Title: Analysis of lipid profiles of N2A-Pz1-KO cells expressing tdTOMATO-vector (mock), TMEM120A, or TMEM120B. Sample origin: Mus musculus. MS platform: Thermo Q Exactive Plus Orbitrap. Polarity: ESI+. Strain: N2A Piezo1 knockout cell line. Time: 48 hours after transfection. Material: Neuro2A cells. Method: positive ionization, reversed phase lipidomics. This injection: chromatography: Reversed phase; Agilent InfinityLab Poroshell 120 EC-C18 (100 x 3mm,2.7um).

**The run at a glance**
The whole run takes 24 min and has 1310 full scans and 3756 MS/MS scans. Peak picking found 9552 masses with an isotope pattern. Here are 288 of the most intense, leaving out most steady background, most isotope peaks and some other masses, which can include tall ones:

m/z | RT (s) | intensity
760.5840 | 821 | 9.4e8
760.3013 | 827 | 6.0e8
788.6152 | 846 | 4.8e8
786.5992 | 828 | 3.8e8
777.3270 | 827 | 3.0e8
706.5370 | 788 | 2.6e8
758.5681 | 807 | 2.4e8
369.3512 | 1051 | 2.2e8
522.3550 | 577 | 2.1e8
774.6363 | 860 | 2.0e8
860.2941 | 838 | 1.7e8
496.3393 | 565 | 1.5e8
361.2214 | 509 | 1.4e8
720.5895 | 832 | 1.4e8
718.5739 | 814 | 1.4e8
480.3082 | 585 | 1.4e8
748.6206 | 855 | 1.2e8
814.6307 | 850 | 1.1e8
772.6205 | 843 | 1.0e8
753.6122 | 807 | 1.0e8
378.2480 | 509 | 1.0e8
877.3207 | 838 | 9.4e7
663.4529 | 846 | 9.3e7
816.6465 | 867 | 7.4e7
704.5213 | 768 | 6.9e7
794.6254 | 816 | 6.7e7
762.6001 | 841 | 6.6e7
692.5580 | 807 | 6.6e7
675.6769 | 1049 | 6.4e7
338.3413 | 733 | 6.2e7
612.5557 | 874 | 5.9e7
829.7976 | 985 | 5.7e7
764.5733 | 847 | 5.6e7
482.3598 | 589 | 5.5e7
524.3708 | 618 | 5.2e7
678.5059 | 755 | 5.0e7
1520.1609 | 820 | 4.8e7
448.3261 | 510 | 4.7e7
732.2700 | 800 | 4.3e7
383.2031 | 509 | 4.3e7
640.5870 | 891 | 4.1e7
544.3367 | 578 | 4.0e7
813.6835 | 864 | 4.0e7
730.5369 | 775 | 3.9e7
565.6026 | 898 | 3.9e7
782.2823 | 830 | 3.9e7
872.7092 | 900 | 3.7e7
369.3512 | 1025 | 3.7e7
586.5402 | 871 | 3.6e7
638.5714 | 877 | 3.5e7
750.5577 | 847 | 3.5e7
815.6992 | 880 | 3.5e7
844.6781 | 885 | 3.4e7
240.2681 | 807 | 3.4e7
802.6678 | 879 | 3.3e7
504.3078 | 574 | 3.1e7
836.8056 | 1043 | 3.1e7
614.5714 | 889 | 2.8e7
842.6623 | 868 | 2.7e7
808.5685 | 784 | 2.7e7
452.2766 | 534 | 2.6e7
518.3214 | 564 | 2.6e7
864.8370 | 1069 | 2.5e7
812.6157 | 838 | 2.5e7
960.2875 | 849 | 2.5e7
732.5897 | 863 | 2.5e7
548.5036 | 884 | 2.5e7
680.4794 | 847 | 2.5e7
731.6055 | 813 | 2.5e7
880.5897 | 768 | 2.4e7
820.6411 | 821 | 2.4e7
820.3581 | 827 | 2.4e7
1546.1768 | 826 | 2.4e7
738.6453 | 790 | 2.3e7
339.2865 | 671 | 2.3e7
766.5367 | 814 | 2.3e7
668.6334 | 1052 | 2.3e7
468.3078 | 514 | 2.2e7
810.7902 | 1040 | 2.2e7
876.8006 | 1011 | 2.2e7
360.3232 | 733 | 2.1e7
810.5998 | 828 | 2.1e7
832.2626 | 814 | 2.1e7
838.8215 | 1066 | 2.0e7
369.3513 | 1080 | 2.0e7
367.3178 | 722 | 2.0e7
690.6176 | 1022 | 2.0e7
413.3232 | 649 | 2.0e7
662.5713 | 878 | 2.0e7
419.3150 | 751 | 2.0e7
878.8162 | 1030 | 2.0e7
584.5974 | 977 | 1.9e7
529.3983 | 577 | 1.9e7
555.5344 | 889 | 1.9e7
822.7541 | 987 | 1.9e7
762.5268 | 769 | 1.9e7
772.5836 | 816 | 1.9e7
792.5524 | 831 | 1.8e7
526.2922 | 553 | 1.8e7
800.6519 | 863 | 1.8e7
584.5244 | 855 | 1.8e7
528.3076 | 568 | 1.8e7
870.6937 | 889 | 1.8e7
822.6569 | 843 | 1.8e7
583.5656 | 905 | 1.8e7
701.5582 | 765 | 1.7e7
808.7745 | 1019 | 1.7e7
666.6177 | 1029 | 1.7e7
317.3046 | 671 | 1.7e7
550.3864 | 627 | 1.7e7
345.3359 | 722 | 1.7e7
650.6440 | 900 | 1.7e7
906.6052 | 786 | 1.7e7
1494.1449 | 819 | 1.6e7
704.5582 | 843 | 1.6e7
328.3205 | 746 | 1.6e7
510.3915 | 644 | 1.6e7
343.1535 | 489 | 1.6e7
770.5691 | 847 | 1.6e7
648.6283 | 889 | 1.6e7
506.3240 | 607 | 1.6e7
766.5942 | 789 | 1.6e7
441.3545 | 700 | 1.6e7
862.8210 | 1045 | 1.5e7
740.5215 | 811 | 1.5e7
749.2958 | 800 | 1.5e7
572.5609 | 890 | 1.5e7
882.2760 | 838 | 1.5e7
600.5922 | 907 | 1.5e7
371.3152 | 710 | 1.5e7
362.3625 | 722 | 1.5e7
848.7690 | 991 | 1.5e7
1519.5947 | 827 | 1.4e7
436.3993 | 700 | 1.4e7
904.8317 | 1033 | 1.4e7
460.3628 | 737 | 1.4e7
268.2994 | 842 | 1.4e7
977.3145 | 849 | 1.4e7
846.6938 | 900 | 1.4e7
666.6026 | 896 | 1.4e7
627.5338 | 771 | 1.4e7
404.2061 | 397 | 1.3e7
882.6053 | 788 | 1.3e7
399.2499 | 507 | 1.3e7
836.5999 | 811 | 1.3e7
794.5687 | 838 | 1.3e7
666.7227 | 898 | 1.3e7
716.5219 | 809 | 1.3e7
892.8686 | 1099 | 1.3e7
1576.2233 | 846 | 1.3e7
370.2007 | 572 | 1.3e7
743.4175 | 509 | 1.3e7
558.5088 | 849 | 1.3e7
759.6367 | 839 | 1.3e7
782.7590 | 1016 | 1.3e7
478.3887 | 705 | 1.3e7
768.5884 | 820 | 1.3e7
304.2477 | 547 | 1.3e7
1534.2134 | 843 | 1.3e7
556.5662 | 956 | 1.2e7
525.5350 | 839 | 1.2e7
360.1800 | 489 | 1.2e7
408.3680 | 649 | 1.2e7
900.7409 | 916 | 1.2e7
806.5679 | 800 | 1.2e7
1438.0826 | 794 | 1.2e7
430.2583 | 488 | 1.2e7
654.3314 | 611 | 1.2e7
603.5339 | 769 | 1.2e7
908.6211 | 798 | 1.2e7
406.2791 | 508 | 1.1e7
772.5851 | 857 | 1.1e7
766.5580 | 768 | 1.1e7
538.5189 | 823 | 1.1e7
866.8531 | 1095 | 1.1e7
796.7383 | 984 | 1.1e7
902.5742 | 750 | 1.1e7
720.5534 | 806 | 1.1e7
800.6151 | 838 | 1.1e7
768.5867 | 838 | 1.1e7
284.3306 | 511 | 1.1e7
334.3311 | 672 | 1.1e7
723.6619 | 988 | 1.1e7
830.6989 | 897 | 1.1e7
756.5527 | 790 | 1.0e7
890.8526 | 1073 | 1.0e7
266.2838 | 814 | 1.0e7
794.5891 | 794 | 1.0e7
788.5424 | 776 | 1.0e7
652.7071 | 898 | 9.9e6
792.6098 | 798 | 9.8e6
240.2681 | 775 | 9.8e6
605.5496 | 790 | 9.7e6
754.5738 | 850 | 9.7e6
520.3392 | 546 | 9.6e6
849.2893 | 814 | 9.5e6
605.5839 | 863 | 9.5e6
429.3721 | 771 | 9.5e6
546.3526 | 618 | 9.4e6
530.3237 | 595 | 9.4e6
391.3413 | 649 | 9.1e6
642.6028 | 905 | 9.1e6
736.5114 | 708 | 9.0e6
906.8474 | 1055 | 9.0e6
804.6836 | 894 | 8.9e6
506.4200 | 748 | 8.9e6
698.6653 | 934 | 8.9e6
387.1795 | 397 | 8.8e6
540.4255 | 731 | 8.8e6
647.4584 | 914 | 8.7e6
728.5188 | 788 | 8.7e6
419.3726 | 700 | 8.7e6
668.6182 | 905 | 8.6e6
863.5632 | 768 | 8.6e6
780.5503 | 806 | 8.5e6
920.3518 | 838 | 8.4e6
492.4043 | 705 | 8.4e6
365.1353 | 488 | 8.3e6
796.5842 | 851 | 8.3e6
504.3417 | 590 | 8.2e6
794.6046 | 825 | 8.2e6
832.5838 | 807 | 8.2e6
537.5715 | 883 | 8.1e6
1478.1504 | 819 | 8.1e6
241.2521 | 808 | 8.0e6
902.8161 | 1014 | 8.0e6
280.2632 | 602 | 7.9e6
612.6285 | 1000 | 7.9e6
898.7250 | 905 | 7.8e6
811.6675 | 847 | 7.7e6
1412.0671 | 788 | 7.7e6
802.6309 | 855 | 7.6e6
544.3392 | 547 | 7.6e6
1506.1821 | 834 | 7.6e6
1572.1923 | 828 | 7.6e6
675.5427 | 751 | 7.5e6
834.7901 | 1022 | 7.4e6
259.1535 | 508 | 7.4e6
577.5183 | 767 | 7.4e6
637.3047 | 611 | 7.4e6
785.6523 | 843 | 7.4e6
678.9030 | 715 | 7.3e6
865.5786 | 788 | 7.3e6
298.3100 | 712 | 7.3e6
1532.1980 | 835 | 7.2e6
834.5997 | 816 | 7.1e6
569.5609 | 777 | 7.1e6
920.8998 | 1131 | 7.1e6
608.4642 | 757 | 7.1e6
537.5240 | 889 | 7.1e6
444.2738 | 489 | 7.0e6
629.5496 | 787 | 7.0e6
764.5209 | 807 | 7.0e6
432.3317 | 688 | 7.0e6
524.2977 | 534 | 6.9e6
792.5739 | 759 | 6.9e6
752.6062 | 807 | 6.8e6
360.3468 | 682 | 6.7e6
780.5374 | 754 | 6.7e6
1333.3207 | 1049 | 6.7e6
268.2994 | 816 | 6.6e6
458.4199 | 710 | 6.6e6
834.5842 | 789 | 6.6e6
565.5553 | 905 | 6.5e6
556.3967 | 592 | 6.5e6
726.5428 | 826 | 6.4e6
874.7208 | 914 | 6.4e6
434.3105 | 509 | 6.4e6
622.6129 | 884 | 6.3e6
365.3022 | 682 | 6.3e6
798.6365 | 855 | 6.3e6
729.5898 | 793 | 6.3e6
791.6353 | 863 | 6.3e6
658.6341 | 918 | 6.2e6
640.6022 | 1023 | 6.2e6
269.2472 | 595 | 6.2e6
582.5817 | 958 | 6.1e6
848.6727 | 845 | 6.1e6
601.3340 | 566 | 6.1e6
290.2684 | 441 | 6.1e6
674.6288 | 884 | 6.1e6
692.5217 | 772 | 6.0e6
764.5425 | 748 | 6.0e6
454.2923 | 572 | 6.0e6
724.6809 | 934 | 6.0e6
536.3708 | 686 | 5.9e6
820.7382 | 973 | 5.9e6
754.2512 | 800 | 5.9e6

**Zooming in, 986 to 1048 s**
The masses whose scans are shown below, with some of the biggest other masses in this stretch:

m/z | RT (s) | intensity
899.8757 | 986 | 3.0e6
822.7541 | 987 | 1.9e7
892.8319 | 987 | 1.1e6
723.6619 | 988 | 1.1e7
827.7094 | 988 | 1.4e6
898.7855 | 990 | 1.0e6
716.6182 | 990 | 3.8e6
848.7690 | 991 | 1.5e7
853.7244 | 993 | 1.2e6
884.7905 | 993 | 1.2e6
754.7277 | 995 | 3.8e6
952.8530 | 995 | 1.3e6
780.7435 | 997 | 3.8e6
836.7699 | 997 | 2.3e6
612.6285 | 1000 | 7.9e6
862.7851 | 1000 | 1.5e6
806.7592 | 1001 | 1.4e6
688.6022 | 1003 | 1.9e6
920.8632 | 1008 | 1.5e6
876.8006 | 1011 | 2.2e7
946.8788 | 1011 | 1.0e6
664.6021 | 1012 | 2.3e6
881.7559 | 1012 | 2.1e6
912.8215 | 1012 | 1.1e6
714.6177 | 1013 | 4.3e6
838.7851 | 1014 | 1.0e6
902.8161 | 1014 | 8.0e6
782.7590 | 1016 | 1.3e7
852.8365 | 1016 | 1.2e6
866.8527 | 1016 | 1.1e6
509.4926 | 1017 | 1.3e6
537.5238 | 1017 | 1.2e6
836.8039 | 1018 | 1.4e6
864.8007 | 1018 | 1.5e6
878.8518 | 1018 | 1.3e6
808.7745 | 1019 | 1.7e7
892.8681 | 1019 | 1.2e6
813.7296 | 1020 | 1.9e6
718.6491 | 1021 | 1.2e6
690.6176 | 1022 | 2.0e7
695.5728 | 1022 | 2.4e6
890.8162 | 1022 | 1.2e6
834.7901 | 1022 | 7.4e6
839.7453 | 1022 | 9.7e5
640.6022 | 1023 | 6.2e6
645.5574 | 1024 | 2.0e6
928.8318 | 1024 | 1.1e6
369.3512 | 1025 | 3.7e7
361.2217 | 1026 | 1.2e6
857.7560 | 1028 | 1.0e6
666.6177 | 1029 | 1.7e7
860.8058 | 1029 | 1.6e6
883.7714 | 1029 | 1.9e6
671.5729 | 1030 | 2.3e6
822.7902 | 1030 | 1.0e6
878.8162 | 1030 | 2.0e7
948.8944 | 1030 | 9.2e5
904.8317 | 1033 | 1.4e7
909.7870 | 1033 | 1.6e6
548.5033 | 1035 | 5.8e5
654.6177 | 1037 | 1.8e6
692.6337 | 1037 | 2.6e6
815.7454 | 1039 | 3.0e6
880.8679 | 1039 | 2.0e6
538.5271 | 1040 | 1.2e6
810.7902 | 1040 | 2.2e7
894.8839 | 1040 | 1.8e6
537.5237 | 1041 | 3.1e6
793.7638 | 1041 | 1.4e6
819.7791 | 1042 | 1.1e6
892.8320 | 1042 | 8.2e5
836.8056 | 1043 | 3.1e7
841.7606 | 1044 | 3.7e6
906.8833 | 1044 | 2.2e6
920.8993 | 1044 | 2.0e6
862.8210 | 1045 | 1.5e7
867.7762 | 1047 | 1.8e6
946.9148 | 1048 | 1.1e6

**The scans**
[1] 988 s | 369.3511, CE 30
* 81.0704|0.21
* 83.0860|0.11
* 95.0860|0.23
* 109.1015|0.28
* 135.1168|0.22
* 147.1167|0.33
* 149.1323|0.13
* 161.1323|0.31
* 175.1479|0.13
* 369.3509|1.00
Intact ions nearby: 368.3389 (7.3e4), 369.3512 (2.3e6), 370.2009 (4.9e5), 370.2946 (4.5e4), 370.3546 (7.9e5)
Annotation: Ion formula C27H45+; adduct and structure open. Class: Steroids and steroid derivatives.
Possible structures (probability):
- Cholestan-3-One, CC(C)CCCC(C)C1CCC2C3CCC4CC(=O)CCC4(C)C3CCC12C as [M+H-H2O]+: 18%
- 5-beta-cholestan-3-beta,6-beta-diol, CC(C)CCCC(C)C1CCC2C3CC(O)C4CC(O)CCC4(C)C3CCC12C as [M+H-2H2O]+: 7%
- 5beta-cholestane-3alpha,7alpha-diol, CC(C)CCCC(C)C1CCC2C3C(O)CC4CC(O)CCC4(C)C3CCC12C as [M+H-2H2O]+: 6%
- 5alpha-Hydroxycholesterol, CC(C)CCCC(C)C1CCC2C3CCC4(O)CC(O)CCC4(C)C3CCC12C as [M+H-2H2O]+: 6%
- CC(C)CCCC(C)C1CCC2C3CCC4CC(O)CC(O)C4(C)C3CCC12C as [M+H-2H2O]+: 5%
- none of these: 58%
Assigned peaks:
- 81.0704 = C6H9+
- 83.0860 = C6H11+
- 95.0860 = C7H11+
- 109.1015 = C8H13+
- 135.1168 = C10H15+
- 147.1167 = C11H15+
- 149.1323 = C11H17+
- 161.1323 = C12H17+
- 175.1479 = C13H19+ loss of C14H26
- 369.3509 = precursor

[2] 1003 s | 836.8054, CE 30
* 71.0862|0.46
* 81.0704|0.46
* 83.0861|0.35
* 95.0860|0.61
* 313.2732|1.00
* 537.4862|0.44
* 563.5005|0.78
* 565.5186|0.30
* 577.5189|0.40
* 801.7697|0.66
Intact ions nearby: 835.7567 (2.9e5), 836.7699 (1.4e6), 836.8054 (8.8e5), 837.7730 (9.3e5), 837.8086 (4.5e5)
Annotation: Ion formula probably C53H106NO5+. Class: Glycerolipids. The spectrum may be mixed.
Assigned peaks:
- 71.0862 = C5H11+
- 81.0704 = C6H9+
- 83.0861 = C6H11+
- 95.0860 = C7H11+
- 801.7697 = C53H101O4+ loss of H2O + NH3

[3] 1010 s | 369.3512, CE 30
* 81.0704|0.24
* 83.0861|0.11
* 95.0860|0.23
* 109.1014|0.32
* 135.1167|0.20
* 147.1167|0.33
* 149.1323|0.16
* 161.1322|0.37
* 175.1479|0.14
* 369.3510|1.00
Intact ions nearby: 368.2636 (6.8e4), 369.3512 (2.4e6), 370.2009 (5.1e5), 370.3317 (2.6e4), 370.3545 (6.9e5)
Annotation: Ion formula C27H45+; adduct and structure open. Class: Steroids and steroid derivatives.
Possible structures (probability):
- Cholestan-3-One, CC(C)CCCC(C)C1CCC2C3CCC4CC(=O)CCC4(C)C3CCC12C as [M+H-H2O]+: 18%
- 5-beta-cholestan-3-beta,6-beta-diol, CC(C)CCCC(C)C1CCC2C3CC(O)C4CC(O)CCC4(C)C3CCC12C as [M+H-2H2O]+: 7%
- 5beta-cholestane-3alpha,7alpha-diol, CC(C)CCCC(C)C1CCC2C3C(O)CC4CC(O)CCC4(C)C3CCC12C as [M+H-2H2O]+: 6%
- 5alpha-Hydroxycholesterol, CC(C)CCCC(C)C1CCC2C3CCC4(O)CC(O)CCC4(C)C3CCC12C as [M+H-2H2O]+: 6%
- CC(C)CCCC(C)C1CCC2C3CCC4CC(O)CC(O)C4(C)C3CCC12C as [M+H-2H2O]+: 5%
- none of these: 58%
Assigned peaks:
- 81.0704 = C6H9+
- 83.0861 = C6H11+
- 95.0860 = C7H11+
- 109.1014 = C8H13+
- 135.1167 = C10H15+
- 147.1167 = C11H15+
- 149.1323 = C11H17+
- 161.1322 = C12H17+
- 175.1479 = C13H19+ loss of C14H26
- 369.3510 = precursor

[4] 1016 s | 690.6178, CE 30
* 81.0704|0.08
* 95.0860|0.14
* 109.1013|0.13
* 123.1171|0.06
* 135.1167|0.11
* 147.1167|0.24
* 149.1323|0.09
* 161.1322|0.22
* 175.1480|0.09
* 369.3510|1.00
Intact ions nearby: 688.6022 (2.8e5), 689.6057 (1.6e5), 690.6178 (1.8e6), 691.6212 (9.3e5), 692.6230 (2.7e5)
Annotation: Lipid: CE 20:4 (C47H76O2, [M+NH4]+).
Assigned peaks:
- 81.0704 = C6H9+
- 95.0860 = C7H11+
- 109.1013 = C8H13+
- 123.1171 = C9H15+
- 135.1167 = C10H15+
- 147.1167 = C11H15+
- 149.1323 = C11H17+
- 161.1322 = C12H17+
- 175.1480 = C13H19+

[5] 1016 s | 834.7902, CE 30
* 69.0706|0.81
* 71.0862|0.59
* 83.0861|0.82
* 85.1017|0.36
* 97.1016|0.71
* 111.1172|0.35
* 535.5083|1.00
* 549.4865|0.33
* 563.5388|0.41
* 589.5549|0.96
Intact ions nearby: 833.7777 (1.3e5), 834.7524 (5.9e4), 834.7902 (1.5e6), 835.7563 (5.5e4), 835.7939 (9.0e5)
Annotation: Ion formula probably C53H104NO5+.
Assigned peaks:
- 69.0706 = C5H9+
- 71.0862 = C5H11+
- 83.0861 = C6H11+
- 85.1017 = C6H13+
- 97.1016 = C7H13+
- 111.1172 = C8H15+
- 535.5083 = C35H67O3+

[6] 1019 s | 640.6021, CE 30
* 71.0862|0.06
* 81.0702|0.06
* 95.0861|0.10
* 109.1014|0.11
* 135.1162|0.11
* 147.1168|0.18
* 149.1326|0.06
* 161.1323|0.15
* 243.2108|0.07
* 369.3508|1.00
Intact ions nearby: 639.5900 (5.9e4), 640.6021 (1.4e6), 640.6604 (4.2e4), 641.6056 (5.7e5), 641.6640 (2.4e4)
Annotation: cholesteryl ester; CE 16:1; C43H74O2; [M+NH4]+.
Assigned peaks:
- 71.0862 = C5H11+
- 81.0702 = C6H9+
- 95.0861 = C7H11+
- 109.1014 = C8H13+
- 135.1162 = C10H15+
- 147.1168 = C11H15+
- 149.1326 = C11H17+
- 161.1323 = C12H17+
- 243.2108 = C18H27+

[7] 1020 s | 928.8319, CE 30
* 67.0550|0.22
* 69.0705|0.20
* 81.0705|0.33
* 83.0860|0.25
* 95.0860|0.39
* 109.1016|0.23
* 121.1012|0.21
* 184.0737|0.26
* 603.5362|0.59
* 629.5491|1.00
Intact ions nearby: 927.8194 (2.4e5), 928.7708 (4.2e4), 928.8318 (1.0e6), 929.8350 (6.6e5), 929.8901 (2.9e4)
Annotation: triacylglycerol; TG 56:4; C59H106O6; [M+NH4]+.
Assigned peaks:
- 67.0550 = C5H7+
- 69.0705 = C5H9+
- 81.0705 = C6H9+
- 83.0860 = C6H11+
- 95.0860 = C7H11+
- 109.1016 = C8H13+
- 121.1012 = C9H13+
- 603.5362 = C39H71O4+

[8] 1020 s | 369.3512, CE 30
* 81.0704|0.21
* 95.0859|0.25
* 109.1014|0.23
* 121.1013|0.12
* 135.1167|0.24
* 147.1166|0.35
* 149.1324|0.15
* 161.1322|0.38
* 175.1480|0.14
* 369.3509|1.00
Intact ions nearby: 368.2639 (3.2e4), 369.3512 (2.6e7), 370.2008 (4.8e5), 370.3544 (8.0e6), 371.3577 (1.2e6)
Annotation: Ion formula C27H45+; adduct and structure open. Class: Steroids and steroid derivatives. May be an in-source fragment.
Assigned peaks:
- 81.0704 = C6H9+
- 95.0859 = C7H11+
- 109.1014 = C8H13+
- 121.1013 = C9H13+
- 135.1167 = C10H15+
- 147.1166 = C11H15+
- 149.1324 = C11H17+
- 161.1322 = C12H17+
- 175.1480 = C13H19+ loss of C14H26
- 369.3509 = precursor

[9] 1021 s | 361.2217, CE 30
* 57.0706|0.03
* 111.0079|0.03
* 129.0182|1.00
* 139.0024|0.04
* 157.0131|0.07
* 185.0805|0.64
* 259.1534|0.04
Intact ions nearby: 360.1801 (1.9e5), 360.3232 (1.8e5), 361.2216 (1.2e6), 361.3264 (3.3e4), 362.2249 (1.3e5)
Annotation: [M+H]+, C18H32O7, CCCCOC(=O)CC(O)(CC(=O)OCCCC)C(=O)OCCCC, Tributyl citrate [level 2]. Class: Organic acids and derivatives > Carboxylic acids and derivatives.
Assigned peaks:
- 57.0706 = C4H9+ from *CCCC
- 111.0079 = C5H3O3+
- 129.0182 = C5H5O4+
- 157.0131 = C6H5O5+
- 185.0805 = C9H13O4+ loss of C9H20O3

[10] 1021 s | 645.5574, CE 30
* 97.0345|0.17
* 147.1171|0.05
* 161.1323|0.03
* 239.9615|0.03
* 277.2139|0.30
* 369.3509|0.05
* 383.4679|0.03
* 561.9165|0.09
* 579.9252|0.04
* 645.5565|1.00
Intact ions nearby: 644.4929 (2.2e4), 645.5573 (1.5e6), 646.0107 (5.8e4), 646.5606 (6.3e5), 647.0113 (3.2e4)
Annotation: Appears at about the same time as scan 6, and together they fit one molecule, C43H74O2, as [M+NH4]+ there and [M+Na]+ here. Lipid CE 16:1 (C43H74O2, [M+Na]+); chains and positions are not fixed. Another ion of the same compound would help confirm this.
Assigned peaks:
- 147.1171 = C11H15+
- 161.1323 = C12H17+
- 277.2139 = C16H30NaO2+
- 645.5565 = precursor

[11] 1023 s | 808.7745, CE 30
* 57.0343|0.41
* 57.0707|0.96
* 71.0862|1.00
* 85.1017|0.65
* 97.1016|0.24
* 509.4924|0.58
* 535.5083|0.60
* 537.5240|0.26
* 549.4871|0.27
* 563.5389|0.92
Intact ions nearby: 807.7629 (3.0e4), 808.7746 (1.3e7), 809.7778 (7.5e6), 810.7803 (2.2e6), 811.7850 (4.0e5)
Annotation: C51H102NO5+; most likely C51H98O5 as [M+NH4]+. No structure assigned. Class: Glycerolipids.
Assigned peaks:
- 57.0343 = C3H5O+
- 57.0707 = C4H9+
- 71.0862 = C5H11+
- 85.1017 = C6H13+
- 97.1016 = C7H13+
- 535.5083 = C35H67O3+
- 537.5240 = C35H69O3+

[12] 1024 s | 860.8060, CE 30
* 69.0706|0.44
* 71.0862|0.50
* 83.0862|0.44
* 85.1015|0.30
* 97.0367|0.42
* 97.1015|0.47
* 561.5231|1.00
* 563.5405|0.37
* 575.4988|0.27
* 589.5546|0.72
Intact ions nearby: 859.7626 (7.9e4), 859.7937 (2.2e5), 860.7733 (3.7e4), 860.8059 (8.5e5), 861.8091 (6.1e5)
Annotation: Ion formula C55H106NO5+; adduct and structure open. Class: Glycerolipids.
Assigned peaks:
- 69.0706 = C5H9+
- 71.0862 = C5H11+
- 83.0862 = C6H11+
- 85.1015 = C6H13+
- 97.1015 = C7H13+
- 563.5405 = C37H71O3+

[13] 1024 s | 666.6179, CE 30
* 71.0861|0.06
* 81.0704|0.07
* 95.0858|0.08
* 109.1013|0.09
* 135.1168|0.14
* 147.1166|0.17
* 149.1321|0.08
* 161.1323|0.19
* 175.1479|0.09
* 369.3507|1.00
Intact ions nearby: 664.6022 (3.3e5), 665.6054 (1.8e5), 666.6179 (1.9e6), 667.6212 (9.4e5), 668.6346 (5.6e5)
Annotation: Lipid: CE 18:2 (C45H76O2, [M+NH4]+).
Assigned peaks:
- 71.0861 = C5H11+
- 81.0704 = C6H9+
- 95.0858 = C7H11+
- 109.1013 = C8H13+
- 135.1168 = C10H15+
- 147.1166 = C11H15+
- 149.1321 = C11H17+
- 161.1323 = C12H17+
- 175.1479 = C13H19+

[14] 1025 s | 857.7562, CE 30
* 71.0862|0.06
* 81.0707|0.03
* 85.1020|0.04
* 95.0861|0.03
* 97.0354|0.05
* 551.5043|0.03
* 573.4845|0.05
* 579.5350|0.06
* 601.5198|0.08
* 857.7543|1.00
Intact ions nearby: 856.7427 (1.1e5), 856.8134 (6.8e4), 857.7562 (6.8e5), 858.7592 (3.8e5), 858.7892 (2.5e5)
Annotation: Ion formula probably C53H102NaO6+.
Assigned peaks:
- 71.0862 = C5H11+
- 81.0707 = C6H9+
- 85.1020 = C6H13+
- 95.0861 = C7H11+
- 551.5043 = C35H67O4+
- 601.5198 = C37H70NaO4+
- 857.7543 = precursor

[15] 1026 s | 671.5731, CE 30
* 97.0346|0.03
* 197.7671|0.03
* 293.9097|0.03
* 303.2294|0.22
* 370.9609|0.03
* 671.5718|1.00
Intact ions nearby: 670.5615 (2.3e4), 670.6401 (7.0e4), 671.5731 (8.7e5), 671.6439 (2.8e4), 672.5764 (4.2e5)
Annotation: Appears at about the same time as scan 13, and together they fit one molecule, C45H76O2, as [M+NH4]+ there and [M+Na]+ here. Lipid CE 18:2 (C45H76O2, [M+Na]+); chains and positions are not fixed. Another ion of the same compound would help confirm this.
Assigned peaks:
- 303.2294 = C18H32NaO2+
- 671.5718 = precursor

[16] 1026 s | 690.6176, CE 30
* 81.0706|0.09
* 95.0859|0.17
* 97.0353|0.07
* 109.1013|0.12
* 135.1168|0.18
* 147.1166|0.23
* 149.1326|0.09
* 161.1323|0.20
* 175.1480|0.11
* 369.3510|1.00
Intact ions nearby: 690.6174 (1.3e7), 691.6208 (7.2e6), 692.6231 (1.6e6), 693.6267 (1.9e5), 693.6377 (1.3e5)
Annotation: CE 20:4, C47H76O2, [M+NH4]+; cholesteryl ester by its class-specific fragments.
Assigned peaks:
- 81.0706 = C6H9+
- 95.0859 = C7H11+
- 109.1013 = C8H13+
- 135.1168 = C10H15+
- 147.1166 = C11H15+
- 149.1326 = C11H17+
- 161.1323 = C12H17+
- 175.1480 = C13H19+

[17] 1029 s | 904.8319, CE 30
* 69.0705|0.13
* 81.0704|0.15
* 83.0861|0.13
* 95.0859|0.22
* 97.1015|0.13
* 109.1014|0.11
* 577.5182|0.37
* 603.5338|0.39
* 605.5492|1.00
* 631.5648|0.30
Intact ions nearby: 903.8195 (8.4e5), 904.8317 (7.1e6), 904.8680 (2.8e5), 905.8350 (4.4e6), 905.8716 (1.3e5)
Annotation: [M+NH4]+ of TG 54:2, C57H106O6 (rule-based lipid annotation).
Assigned peaks:
- 69.0705 = C5H9+
- 81.0704 = C6H9+
- 83.0861 = C6H11+
- 95.0859 = C7H11+
- 97.1015 = C7H13+
- 109.1014 = C8H13+

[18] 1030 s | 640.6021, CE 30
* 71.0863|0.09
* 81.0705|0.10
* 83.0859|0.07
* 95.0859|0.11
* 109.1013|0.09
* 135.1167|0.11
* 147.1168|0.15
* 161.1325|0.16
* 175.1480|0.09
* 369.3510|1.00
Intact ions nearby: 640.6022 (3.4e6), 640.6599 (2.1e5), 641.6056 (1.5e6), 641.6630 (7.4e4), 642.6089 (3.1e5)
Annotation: Lipid: CE 16:1 (C43H74O2, [M+NH4]+).
Assigned peaks:
- 71.0863 = C5H11+
- 81.0705 = C6H9+
- 83.0859 = C6H11+
- 95.0859 = C7H11+
- 109.1013 = C8H13+
- 135.1167 = C10H15+
- 147.1168 = C11H15+
- 161.1325 = C12H17+
- 175.1480 = C13H19+

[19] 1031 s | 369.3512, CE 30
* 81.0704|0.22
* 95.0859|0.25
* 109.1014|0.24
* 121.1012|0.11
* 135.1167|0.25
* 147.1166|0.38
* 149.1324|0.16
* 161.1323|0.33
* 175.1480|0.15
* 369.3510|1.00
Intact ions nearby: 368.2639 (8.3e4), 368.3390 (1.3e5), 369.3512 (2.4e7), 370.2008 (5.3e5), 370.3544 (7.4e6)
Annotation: Ion formula C27H45+; adduct and structure open. Class: Steroids and steroid derivatives. May be an in-source fragment.
Assigned peaks:
- 81.0704 = C6H9+
- 95.0859 = C7H11+
- 109.1014 = C8H13+
- 121.1012 = C9H13+
- 135.1167 = C10H15+
- 147.1166 = C11H15+
- 149.1324 = C11H17+
- 161.1323 = C12H17+
- 175.1480 = C13H19+ loss of C14H26
- 369.3510 = precursor

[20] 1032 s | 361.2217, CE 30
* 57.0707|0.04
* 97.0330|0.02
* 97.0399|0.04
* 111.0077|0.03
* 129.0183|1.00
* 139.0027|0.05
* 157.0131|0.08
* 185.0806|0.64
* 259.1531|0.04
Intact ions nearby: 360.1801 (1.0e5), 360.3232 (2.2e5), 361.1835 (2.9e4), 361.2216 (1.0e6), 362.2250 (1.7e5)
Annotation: C18H32O7, seen as [M+H]+. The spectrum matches Tributyl citrate, CCCCOC(=O)CC(O)(CC(=O)OCCCC)C(=O)OCCCC (MSI level 2). Compound class: Carboxylic acids and derivatives.
Assigned peaks:
- 57.0707 = C4H9+ from *CCCC
- 111.0077 = C5H3O3+
- 129.0183 = C5H5O4+
- 157.0131 = C6H5O5+
- 185.0806 = C9H13O4+ loss of C9H20O3

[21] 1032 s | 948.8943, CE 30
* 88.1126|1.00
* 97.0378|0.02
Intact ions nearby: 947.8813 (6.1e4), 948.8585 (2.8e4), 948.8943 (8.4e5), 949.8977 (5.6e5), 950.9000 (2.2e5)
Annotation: Ion formula C60H118NO6+; adduct and structure open. Class: Glycerolipids.

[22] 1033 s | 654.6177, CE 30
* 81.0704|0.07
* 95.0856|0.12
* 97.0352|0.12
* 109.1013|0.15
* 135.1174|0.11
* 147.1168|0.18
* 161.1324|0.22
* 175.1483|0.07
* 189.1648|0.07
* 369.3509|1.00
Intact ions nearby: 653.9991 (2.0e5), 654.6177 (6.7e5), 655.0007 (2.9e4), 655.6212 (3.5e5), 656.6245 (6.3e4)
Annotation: CE 17:1, C44H76O2, [M+NH4]+; cholesteryl ester by its class-specific fragments.
Assigned peaks:
- 81.0704 = C6H9+
- 95.0856 = C7H11+
- 109.1013 = C8H13+
- 135.1174 = C10H15+
- 147.1168 = C11H15+
- 161.1324 = C12H17+
- 175.1483 = C13H19+
- 189.1648 = C14H21+

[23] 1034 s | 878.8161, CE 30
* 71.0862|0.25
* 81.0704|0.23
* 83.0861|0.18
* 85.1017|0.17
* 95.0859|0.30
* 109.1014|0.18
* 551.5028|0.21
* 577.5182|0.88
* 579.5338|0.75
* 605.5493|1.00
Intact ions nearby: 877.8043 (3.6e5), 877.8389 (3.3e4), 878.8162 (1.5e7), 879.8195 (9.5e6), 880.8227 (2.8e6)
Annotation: Level 3: TG 52:1 | C55H104O6 | [M+NH4]+.
Assigned peaks:
- 71.0862 = C5H11+
- 81.0704 = C6H9+
- 83.0861 = C6H11+
- 85.1017 = C6H13+
- 95.0859 = C7H11+
- 109.1014 = C8H13+

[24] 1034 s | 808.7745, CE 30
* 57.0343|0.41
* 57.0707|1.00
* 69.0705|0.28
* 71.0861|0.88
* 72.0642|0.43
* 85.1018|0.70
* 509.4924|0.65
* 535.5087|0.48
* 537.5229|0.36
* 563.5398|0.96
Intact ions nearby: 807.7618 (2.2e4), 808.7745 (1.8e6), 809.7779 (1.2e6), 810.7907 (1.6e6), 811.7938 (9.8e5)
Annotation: C51H102NO5+; most likely C51H98O5 as [M+NH4]+. No structure assigned. Class: Glycerolipids.
Assigned peaks:
- 57.0343 = C3H5O+
- 57.0707 = C4H9+
- 69.0705 = C5H9+
- 71.0861 = C5H11+
- 85.1018 = C6H13+
- 535.5087 = C35H67O3+
- 563.5398 = C37H71O3+

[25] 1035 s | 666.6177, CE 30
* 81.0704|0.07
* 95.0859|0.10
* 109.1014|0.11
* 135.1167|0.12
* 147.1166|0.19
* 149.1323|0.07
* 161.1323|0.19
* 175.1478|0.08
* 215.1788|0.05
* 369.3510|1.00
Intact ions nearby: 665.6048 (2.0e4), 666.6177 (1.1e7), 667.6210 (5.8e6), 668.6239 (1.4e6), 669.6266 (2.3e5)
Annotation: [M+NH4]+ of CE 18:2, C45H76O2 (rule-based lipid annotation).
Assigned peaks:
- 81.0704 = C6H9+
- 95.0859 = C7H11+
- 109.1014 = C8H13+
- 135.1167 = C10H15+
- 147.1166 = C11H15+
- 149.1323 = C11H17+
- 161.1323 = C12H17+
- 175.1478 = C13H19+

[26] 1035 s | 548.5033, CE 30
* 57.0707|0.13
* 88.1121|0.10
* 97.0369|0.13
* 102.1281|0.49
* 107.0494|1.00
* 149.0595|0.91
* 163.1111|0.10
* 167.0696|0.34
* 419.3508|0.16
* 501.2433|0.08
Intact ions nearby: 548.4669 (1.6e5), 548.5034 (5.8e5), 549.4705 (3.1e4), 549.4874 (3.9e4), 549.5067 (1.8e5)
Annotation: Ion formula C35H66NO3+; adduct and structure open. Class: Fatty Acyls.
Assigned peaks:
- 57.0707 = C4H9+
- 107.0494 = C7H7O+
- 149.0595 = C9H9O2+

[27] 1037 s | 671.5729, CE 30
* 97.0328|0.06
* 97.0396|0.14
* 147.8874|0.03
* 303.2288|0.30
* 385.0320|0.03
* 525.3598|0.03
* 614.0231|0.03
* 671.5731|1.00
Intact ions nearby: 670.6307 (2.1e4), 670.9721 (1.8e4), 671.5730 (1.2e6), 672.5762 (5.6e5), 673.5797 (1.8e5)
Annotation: This mass peaks at the same time as that of scan 13, and the two masses fit one molecule, C45H76O2, as [M+NH4]+ there and [M+Na]+ here. So this ion is probably C45H76NaO2+.

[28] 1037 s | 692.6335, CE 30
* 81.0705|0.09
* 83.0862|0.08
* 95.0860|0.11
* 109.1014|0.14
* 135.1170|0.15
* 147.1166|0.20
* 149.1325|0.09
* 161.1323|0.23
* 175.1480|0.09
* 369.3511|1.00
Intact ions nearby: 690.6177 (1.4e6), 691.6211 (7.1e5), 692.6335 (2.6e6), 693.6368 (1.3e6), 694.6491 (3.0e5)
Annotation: Level 3: CE 20:3 | C47H78O2 | [M+NH4]+.
Assigned peaks:
- 81.0705 = C6H9+
- 83.0862 = C6H11+
- 95.0860 = C7H11+
- 109.1014 = C8H13+
- 135.1170 = C10H15+
- 147.1166 = C11H15+
- 149.1325 = C11H17+
- 161.1323 = C12H17+
- 175.1480 = C13H19+

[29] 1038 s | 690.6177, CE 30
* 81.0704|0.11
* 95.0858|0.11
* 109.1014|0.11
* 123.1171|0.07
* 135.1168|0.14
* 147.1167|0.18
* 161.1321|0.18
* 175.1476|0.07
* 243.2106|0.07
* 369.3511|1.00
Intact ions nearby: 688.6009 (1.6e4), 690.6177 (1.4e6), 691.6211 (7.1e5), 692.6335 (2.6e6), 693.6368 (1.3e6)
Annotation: Level 3: CE 20:4 | C47H76O2 | [M+NH4]+.
Assigned peaks:
- 81.0704 = C6H9+
- 95.0858 = C7H11+
- 109.1014 = C8H13+
- 123.1171 = C9H15+
- 135.1168 = C10H15+
- 147.1167 = C11H15+
- 161.1321 = C12H17+
- 243.2106 = C18H27+

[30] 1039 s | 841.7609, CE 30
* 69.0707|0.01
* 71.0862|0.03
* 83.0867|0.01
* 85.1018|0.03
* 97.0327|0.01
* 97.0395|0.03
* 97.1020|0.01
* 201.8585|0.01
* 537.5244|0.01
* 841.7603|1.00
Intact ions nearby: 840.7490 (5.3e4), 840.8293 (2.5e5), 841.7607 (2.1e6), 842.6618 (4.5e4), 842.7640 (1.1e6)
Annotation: Ion formula probably C53H102NaO5+.
Assigned peaks:
- 69.0707 = C5H9+
- 71.0862 = C5H11+
- 83.0867 = C6H11+
- 85.1018 = C6H13+
- 97.1020 = C7H13+
- 537.5244 = C35H69O3+
- 841.7603 = precursor

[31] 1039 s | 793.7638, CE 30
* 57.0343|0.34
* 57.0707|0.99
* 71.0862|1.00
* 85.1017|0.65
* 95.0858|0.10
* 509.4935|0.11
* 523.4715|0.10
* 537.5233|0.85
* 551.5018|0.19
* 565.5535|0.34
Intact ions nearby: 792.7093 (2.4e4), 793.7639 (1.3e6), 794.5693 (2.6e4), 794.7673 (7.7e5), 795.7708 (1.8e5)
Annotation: C51H101O5+; most likely C51H100O5 as [M+H]+. No structure assigned. Class: Glycerolipids.
Assigned peaks:
- 57.0343 = C3H5O+
- 57.0707 = C4H9+
- 71.0862 = C5H11+
- 85.1017 = C6H13+
- 95.0858 = C7H11+
- 509.4935 = C33H65O3+

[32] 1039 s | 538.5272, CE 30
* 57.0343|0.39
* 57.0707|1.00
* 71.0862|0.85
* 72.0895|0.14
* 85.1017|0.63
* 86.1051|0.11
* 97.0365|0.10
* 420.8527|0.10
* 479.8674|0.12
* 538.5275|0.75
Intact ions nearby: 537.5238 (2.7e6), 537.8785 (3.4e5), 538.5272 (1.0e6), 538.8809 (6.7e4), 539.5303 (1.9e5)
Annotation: Small ions: 85.1017 C6H13+. No confident formula. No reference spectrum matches.

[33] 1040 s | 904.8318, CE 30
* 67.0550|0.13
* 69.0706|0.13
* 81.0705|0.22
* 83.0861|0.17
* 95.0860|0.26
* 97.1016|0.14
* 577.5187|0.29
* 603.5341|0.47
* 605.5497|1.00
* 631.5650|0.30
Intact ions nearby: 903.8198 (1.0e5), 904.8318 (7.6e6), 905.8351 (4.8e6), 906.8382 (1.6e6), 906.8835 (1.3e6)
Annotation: triacylglycerol; TG 54:2; C57H106O6; [M+NH4]+.
Assigned peaks:
- 67.0550 = C5H7+
- 69.0706 = C5H9+
- 81.0705 = C6H9+
- 83.0861 = C6H11+
- 95.0860 = C7H11+
- 97.1016 = C7H13+

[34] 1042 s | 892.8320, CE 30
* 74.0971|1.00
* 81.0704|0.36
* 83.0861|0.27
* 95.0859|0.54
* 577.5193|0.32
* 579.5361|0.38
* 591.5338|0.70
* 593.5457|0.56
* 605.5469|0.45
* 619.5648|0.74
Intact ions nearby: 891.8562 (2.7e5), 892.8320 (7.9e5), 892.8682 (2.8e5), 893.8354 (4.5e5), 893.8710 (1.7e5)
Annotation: Ion formula C56H110NO6+; adduct and structure open. Class: Glycerolipids.
Assigned peaks:
- 81.0704 = C6H9+
- 83.0861 = C6H11+
- 95.0859 = C7H11+
- 577.5193 = C37H69O4+
- 579.5361 = C37H71O4+

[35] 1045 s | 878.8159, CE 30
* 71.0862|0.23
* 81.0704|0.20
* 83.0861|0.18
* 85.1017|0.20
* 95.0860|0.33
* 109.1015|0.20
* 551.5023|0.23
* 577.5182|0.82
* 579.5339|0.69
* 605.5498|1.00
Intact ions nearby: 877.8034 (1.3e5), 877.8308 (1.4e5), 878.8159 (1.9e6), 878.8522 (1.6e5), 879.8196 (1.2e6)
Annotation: Lipid: TG 52:1 (C55H104O6, [M+NH4]+). Sum composition; the individual chains are not resolved.
Assigned peaks:
- 71.0862 = C5H11+
- 81.0704 = C6H9+
- 83.0861 = C6H11+
- 85.1017 = C6H13+
- 95.0860 = C7H11+
- 109.1015 = C8H13+

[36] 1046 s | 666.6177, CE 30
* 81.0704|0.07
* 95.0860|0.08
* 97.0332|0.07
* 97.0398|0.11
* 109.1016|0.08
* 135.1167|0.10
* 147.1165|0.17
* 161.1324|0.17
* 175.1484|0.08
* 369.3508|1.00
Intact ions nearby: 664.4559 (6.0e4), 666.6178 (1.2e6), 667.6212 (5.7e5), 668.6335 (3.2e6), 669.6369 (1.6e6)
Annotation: cholesteryl ester; CE 18:2; C45H76O2; [M+NH4]+.
Assigned peaks:
- 81.0704 = C6H9+
- 95.0860 = C7H11+
- 109.1016 = C8H13+
- 135.1167 = C10H15+
- 147.1165 = C11H15+
- 161.1324 = C12H17+
- 175.1484 = C13H19+

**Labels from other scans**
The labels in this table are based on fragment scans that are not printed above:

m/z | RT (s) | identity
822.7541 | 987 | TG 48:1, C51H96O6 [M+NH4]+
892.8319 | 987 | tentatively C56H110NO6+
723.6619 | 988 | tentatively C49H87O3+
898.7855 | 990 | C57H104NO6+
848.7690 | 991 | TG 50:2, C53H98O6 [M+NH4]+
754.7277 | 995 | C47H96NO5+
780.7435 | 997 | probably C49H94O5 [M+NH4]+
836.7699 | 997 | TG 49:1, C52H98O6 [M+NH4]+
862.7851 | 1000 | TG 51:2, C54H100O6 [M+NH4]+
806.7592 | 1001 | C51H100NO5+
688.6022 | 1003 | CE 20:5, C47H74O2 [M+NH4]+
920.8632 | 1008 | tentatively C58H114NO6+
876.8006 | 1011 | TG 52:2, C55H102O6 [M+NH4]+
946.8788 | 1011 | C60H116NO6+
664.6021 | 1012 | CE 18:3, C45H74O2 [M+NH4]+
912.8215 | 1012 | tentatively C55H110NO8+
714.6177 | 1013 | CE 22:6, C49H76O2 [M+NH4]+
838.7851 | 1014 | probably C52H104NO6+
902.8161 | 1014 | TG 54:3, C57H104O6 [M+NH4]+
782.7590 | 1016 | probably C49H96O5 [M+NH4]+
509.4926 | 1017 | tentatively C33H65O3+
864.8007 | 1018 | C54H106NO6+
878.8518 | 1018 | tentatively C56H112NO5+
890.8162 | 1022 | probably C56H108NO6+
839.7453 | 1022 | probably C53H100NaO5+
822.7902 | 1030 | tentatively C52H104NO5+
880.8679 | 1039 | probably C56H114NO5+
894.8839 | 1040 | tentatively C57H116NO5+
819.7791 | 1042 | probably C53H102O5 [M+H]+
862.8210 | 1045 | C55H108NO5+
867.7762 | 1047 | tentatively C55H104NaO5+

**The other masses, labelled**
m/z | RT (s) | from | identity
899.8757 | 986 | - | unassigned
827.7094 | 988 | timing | probably [M+Na]+ of the molecule that gives 822.7541 (TG 48:1)
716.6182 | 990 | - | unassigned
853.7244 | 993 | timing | probably [M+Na]+ of the molecule that gives 848.7690 (TG 50:2)
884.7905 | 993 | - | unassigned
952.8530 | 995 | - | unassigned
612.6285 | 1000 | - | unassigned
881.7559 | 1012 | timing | probably [M+Na]+ of the molecule that gives 876.8006 (TG 52:2)
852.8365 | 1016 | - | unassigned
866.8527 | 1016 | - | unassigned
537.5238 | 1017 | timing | probably an in-source fragment of the molecule that gives 808.7745 (C51H98O5)
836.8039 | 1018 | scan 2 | tentatively C53H106NO5+ (the spectrum may be mixed)
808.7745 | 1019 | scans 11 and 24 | probably C51H98O5 [M+NH4]+
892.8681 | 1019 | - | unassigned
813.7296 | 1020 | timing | probably [M+Na]+ of the molecule that gives 808.7745 (C51H98O5)
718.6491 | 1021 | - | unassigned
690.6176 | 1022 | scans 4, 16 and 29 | CE 20:4, C47H76O2 [M+NH4]+
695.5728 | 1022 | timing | probably [M+Na]+ of the molecule that gives 690.6176 (CE 20:4)
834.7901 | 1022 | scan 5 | tentatively C53H104NO5+
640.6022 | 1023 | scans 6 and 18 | CE 16:1, C43H74O2 [M+NH4]+
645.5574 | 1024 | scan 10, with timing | probably [M+Na]+ of the molecule that gives 640.6022 (CE 16:1)
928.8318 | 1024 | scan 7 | TG 56:4, C59H106O6 [M+NH4]+
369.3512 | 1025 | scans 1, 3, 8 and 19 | C27H45+
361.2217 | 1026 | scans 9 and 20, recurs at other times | putatively Tributyl citrate, C18H32O7 [M+H]+, usually a lab contaminant (perhaps background, or a peak's tail)
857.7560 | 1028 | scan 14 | tentatively C53H102NaO6+
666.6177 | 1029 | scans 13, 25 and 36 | CE 18:2, C45H76O2 [M+NH4]+
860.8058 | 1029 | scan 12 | C55H106NO5+
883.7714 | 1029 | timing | probably [M+Na]+ of the molecule that gives 878.8162 (TG 52:1)
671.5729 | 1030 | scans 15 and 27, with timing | probably [M+Na]+ of the molecule that gives 666.6177 (CE 18:2)
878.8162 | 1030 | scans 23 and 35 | TG 52:1, C55H104O6 [M+NH4]+
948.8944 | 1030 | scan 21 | C60H118NO6+
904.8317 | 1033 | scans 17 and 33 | TG 54:2, C57H106O6 [M+NH4]+
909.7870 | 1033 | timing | probably [M+Na]+ of the molecule that gives 904.8317 (TG 54:2)
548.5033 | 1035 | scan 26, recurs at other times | C35H66NO3+ (perhaps background, or a peak's tail)
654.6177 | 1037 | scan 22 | CE 17:1, C44H76O2 [M+NH4]+
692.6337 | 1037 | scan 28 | CE 20:3, C47H78O2 [M+NH4]+
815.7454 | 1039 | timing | probably [M+Na]+ of the molecule that gives 793.7638 (C51H100O5)
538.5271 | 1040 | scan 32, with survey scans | probably an isotope peak of 537.5237
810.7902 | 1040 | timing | probably [M+NH4]+ of the molecule that gives 793.7638 (C51H100O5)
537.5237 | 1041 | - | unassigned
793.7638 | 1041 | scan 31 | probably C51H100O5 [M+H]+
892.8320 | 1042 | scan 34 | C56H110NO6+
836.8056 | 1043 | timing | probably [M+NH4]+ of the molecule that gives 819.7791 (C53H102O5)
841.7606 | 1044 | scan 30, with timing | probably [M+Na]+ of the molecule that gives 819.7791 (C53H102O5)
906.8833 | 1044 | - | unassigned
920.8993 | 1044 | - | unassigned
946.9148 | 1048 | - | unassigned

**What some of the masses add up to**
- At 987 s, 2 masses probably come from one molecule, TG 48:1 (C51H96O6): 822.7541 [M+NH4]+ and 827.7094 [M+Na]+.
- At 991 s, 2 masses probably come from one molecule, TG 50:2 (C53H98O6): 848.7690 [M+NH4]+ and 853.7244 [M+Na]+.
- At 1011 s, 2 masses probably come from one molecule, TG 52:2 (C55H102O6): 876.8006 [M+NH4]+ and 881.7559 [M+Na]+.
- At 1019 s, 3 masses probably come from one molecule, C51H98O5: 808.7745 [M+NH4]+, 813.7296 [M+Na]+ and 537.5238 fragment.
- At 1022 s, 2 masses probably come from one molecule, CE 20:4 (C47H76O2): 690.6176 [M+NH4]+ and 695.5728 [M+Na]+.
- At 1023 s, 2 masses probably come from one molecule, CE 16:1 (C43H74O2): 640.6022 [M+NH4]+ and 645.5574 [M+Na]+.
- At 1029 s, 2 masses probably come from one molecule, CE 18:2 (C45H76O2): 666.6177 [M+NH4]+ and 671.5729 [M+Na]+.
- At 1030 s, 2 masses probably come from one molecule, TG 52:1 (C55H104O6): 878.8162 [M+NH4]+ and 883.7714 [M+Na]+.
- At 1033 s, 2 masses probably come from one molecule, TG 54:2 (C57H106O6): 904.8317 [M+NH4]+ and 909.7870 [M+Na]+.
- At 1041 s, 3 masses probably come from one molecule, C51H100O5: 793.7638 [M+H]+, 815.7454 [M+Na]+ and 810.7902 [M+NH4]+.
- At 1042 s, 3 masses probably come from one molecule, C53H102O5: 819.7791 [M+H]+, 841.7606 [M+Na]+ and 836.8056 [M+NH4]+.